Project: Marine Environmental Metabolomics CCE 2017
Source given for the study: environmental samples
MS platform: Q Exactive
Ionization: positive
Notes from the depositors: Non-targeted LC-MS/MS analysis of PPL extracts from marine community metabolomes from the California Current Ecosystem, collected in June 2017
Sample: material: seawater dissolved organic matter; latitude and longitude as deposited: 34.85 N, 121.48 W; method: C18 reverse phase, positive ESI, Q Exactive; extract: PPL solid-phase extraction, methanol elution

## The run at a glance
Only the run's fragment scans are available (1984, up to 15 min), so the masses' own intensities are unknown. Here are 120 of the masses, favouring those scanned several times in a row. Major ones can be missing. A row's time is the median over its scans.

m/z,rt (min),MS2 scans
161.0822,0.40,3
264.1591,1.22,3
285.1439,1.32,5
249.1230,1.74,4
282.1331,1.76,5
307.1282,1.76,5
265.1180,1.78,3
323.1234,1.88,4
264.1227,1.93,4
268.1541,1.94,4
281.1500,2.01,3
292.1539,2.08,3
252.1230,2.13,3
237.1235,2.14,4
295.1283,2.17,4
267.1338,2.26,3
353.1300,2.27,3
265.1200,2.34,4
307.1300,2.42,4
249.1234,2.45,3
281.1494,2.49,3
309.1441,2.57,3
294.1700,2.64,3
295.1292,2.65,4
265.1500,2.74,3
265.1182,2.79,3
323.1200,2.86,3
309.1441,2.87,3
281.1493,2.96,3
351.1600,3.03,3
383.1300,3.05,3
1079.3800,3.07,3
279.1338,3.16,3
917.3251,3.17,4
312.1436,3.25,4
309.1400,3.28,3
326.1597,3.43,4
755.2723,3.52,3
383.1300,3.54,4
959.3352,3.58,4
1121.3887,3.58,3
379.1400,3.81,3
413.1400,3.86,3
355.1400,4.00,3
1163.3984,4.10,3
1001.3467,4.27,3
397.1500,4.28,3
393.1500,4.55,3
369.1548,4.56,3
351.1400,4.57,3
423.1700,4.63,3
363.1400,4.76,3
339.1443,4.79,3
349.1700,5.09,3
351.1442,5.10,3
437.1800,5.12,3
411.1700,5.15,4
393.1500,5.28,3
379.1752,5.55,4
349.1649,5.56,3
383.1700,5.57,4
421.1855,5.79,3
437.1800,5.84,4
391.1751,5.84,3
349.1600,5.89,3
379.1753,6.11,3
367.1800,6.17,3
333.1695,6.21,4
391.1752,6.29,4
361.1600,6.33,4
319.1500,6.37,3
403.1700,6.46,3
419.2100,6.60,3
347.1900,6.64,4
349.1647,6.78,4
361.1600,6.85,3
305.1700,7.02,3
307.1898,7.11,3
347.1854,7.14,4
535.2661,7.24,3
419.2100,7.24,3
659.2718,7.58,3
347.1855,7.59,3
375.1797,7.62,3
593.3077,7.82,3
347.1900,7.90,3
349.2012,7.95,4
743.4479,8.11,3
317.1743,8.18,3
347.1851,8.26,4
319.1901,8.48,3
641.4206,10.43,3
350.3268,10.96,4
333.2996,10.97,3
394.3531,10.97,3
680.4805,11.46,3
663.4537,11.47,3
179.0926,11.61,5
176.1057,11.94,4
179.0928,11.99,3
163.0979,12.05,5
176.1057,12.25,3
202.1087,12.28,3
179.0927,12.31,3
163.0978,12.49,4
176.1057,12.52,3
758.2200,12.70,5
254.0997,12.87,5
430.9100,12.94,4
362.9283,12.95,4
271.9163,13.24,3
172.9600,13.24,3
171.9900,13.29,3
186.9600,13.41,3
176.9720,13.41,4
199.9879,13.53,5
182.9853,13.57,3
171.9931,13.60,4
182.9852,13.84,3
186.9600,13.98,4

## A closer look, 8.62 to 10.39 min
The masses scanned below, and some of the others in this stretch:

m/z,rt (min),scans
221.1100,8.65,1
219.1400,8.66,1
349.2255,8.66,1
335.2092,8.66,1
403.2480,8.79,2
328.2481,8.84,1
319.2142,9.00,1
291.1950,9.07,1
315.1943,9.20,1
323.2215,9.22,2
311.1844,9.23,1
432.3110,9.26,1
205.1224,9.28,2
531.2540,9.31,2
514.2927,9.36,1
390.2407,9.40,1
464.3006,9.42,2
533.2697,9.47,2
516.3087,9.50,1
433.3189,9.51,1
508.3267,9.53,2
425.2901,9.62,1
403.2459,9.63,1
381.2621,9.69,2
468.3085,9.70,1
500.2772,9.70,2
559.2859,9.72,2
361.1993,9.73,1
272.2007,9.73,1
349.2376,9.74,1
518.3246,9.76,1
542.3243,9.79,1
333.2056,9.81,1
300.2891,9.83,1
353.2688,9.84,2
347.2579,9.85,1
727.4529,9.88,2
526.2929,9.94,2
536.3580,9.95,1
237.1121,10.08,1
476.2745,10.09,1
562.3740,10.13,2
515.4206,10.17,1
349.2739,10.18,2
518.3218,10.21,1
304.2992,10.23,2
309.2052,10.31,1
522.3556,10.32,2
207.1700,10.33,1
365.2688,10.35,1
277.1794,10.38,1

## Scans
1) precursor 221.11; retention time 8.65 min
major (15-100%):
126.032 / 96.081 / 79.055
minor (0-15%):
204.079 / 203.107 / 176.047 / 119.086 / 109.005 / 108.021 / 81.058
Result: By mass alone: 96.081 C6H10N+, 79.055 C6H7+.

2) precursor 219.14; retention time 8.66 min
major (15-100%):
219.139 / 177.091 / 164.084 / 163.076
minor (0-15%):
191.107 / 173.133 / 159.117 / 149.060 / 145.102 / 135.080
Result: By mass alone: 173.133 C13H17+, 159.117 C12H15+.

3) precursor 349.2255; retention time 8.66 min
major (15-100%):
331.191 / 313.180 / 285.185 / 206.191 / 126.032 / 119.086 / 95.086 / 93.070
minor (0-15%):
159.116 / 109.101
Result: By mass alone: 159.116 C12H15+, 119.086 C9H11+, 109.101 C8H13+, 95.086 C7H11+, 93.070 C7H9+.

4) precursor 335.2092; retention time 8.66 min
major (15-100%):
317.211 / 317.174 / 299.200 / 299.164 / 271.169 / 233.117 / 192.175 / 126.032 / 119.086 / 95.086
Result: By mass alone: 119.086 C9H11+, 95.086 C7H11+.

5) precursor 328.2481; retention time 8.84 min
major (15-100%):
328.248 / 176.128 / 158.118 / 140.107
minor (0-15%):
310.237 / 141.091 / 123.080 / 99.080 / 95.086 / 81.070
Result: Level 2: C18H33NO4 | [M+H]+ | CC(C)CC1NC(=O)CCCCCCCC(C)OC(=O)CC1O.
Peak formulas, by exact mass: 123.080: C8H11O+; 140.107: C8H14NO+ (loss of C10H20O3); 158.118: C8H16NO2+ (loss of C10H18O2); 176.128: C8H18NO3+ (loss of C10H16O); 310.237: C18H32NO3+ (loss of H2O); 328.248: C18H34NO4+ (precursor)

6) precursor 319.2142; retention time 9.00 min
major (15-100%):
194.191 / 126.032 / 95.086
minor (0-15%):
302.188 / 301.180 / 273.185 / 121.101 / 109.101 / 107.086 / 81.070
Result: By mass alone: 121.101 C9H13+, 109.101 C8H13+, 107.086 C8H11+, 95.086 C7H11+, 81.070 C6H9+.

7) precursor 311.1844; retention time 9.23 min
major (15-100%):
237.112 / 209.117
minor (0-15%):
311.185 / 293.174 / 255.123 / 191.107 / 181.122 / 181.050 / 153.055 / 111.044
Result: [M+Na]+ of pranolium (C18H26NO2); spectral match. CC(C)[N+](C)(C)CC(O)COc1cccc2ccccc12.
Peak formulas, by exact mass: 111.044: C6H7O2+; 181.122: C11H17O2+ (loss of C7H9NNa); 191.107: C12H15O2+ (loss of C6H11NNa); 209.117: C13H16NNa+•; 237.112: C14H16NNaO+•; 255.123: C14H18NNaO2+•; 311.185: C18H26NNaO2+ (precursor)

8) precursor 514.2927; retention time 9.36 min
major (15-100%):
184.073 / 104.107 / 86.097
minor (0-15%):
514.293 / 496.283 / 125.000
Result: Fragments are those of a lysophosphatidylcholine. Mass fits LPC 18:5, C26H44NO7P, as [M+H]+. Double-bond position and branching are not determined.
Peak formulas, by exact mass: 86.097: C5H12N+; 104.107: C5H14NO+; 125.000: C2H6O4P+; 184.073: C5H15NO4P+; 496.283: C26H43NO6P+ (loss of H2O); 514.293: C26H45NO7P+ (precursor)

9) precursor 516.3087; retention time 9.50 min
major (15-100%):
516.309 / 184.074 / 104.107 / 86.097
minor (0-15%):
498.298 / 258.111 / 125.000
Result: Lipid: LPC 18:4 (C26H46NO7P, [M+H]+).
Peak formulas, by exact mass: 86.097: C5H12N+; 104.107: C5H14NO+; 125.000: C2H6O4P+; 184.074: C5H15NO4P+; 498.298: C26H45NO6P+ (loss of H2O); 516.309: C26H47NO7P+ (precursor)

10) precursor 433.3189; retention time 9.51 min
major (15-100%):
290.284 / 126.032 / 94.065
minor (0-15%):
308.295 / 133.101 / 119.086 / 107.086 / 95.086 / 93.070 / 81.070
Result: By mass alone: 119.086 C9H11+, 107.086 C8H11+, 95.086 C7H11+, 94.065 C6H8N+, 93.070 C7H9+, 81.070 C6H9+.

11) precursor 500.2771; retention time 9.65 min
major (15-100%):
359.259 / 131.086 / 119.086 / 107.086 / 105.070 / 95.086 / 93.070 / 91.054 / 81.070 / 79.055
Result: lysophosphatidylethanolamine; LPE 20:5; C25H42NO7P; [M+H]+.
Peak formulas, by exact mass: 79.055: C6H7+; 81.070: C6H9+; 91.054: C7H7+; 93.070: C7H9+; 95.086: C7H11+; 105.070: C8H9+; 107.086: C8H11+; 119.086: C9H11+; 131.086: C10H11+; 359.259: C23H35O3+ (loss of C2H8NO4P)

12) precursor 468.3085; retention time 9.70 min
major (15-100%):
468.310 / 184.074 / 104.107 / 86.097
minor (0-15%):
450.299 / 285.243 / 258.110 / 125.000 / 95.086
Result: [M+H]+ of LPC 14:0, C22H46NO7P (rule-based lipid annotation). Branching and the place of the chain on the backbone are not determined.
Peak formulas, by exact mass: 86.097: C5H12N+; 104.107: C5H14NO+; 125.000: C2H6O4P+; 184.074: C5H15NO4P+; 450.299: C22H45NO6P+ (loss of H2O); 468.310: C22H47NO7P+ (precursor)

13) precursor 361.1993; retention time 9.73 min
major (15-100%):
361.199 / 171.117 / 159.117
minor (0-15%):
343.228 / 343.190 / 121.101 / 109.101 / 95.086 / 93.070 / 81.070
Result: By mass alone: 171.117 C13H15+, 159.117 C12H15+, 121.101 C9H13+, 109.101 C8H13+, 95.086 C7H11+, 93.070 C7H9+, 81.070 C6H9+.

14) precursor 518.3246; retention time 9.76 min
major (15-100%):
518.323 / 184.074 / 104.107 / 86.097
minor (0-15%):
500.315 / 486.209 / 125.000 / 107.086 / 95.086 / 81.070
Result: [M+H]+ of LPC 18:3, C26H48NO7P (rule-based lipid annotation).
Peak formulas, by exact mass: 86.097: C5H12N+; 104.107: C5H14NO+; 125.000: C2H6O4P+; 184.074: C5H15NO4P+; 500.315: C26H47NO6P+ (loss of H2O); 518.323: C26H49NO7P+ (precursor)

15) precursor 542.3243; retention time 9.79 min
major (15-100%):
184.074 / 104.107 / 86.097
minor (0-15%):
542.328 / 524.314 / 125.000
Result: [M+H]+ of LPC 20:5, C28H48NO7P (rule-based lipid annotation).
Peak formulas, by exact mass: 86.097: C5H12N+; 104.107: C5H14NO+; 125.000: C2H6O4P+; 184.074: C5H15NO4P+; 524.314: C28H47NO6P+ (loss of H2O); 542.328: C28H49NO7P+ (precursor)

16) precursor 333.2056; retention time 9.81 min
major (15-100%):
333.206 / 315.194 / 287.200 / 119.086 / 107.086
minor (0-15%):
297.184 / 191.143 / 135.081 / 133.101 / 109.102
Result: By mass alone: 135.081 C9H11O+, 119.086 C9H11+, 109.102 C8H13+, 107.086 C8H11+.

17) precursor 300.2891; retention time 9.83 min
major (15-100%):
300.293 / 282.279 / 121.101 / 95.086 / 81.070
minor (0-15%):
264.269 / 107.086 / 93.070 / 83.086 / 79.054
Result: Tentative: SPB 18:1;O2 (C18H37NO2, [M+H]+). The places of the oxygens and of any double bond are not determined.
Peak formulas, by exact mass: 79.054: C6H7+; 81.070: C6H9+; 83.086: C6H11+; 93.070: C7H9+; 95.086: C7H11+; 107.086: C8H11+; 121.101: C9H13+; 264.269: C18H34N+ (loss of 2 H2O); 282.279: C18H36NO+ (loss of H2O); 300.293: C18H38NO2+ (precursor)

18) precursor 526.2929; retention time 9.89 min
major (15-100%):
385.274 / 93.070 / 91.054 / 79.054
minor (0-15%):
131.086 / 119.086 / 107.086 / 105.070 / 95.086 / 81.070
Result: Level 3: LPE 22:6 | C27H44NO7P | [M+H]+.
Peak formulas, by exact mass: 79.054: C6H7+; 81.070: C6H9+; 91.054: C7H7+; 93.070: C7H9+; 95.086: C7H11+; 105.070: C8H9+; 107.086: C8H11+; 119.086: C9H11+; 131.086: C10H11+; 385.274: C25H37O3+ (loss of C2H8NO4P)

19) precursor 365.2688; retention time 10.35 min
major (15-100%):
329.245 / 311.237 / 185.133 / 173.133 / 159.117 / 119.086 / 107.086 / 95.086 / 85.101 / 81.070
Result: By mass alone: 173.133 C13H17+, 159.117 C12H15+, 119.086 C9H11+, 107.086 C8H11+, 95.086 C7H11+, 85.101 C6H13+, 81.070 C6H9+.

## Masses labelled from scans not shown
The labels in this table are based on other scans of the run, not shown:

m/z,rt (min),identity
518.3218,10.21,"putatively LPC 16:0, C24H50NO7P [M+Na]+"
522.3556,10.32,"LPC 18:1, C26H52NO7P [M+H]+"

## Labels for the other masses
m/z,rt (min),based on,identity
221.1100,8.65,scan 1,not assigned
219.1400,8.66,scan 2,not assigned
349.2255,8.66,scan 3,not assigned
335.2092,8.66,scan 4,not assigned
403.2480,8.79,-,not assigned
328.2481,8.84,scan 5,"putatively CC(C)CC1NC(=O)CCCCCCCC(C)OC(=O)CC1O, C18H33NO4 [M+H]+"
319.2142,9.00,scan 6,not assigned
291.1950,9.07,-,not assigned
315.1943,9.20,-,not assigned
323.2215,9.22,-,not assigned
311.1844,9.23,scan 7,"putatively pranolium, C18H26NO2 [M+Na]+"
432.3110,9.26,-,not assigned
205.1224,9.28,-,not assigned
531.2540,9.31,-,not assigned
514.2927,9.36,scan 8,"LPC 18:5, C26H44NO7P [M+H]+"
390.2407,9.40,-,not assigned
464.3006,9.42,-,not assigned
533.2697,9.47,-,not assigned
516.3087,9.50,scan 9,"LPC 18:4, C26H46NO7P [M+H]+"
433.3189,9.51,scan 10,not assigned
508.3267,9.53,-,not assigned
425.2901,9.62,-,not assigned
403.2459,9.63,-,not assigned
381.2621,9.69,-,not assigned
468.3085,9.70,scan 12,"LPC 14:0, C22H46NO7P [M+H]+"
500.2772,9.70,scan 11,"LPE 20:5, C25H42NO7P [M+H]+"
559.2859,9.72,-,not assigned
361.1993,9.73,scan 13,not assigned
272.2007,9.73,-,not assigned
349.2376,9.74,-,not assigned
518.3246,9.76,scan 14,"LPC 18:3, C26H48NO7P [M+H]+"
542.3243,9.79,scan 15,"LPC 20:5, C28H48NO7P [M+H]+"
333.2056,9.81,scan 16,not assigned
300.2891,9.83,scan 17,"tentatively SPB 18:1;O2 or an isomer, C18H37NO2 [M+H]+"
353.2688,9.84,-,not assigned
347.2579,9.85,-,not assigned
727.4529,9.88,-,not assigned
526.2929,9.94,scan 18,"LPE 22:6, C27H44NO7P [M+H]+"
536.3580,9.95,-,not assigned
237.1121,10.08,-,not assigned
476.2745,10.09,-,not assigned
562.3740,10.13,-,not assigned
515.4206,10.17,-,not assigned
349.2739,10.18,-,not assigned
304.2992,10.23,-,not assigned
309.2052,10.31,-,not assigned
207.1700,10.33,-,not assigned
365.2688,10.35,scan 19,not assigned
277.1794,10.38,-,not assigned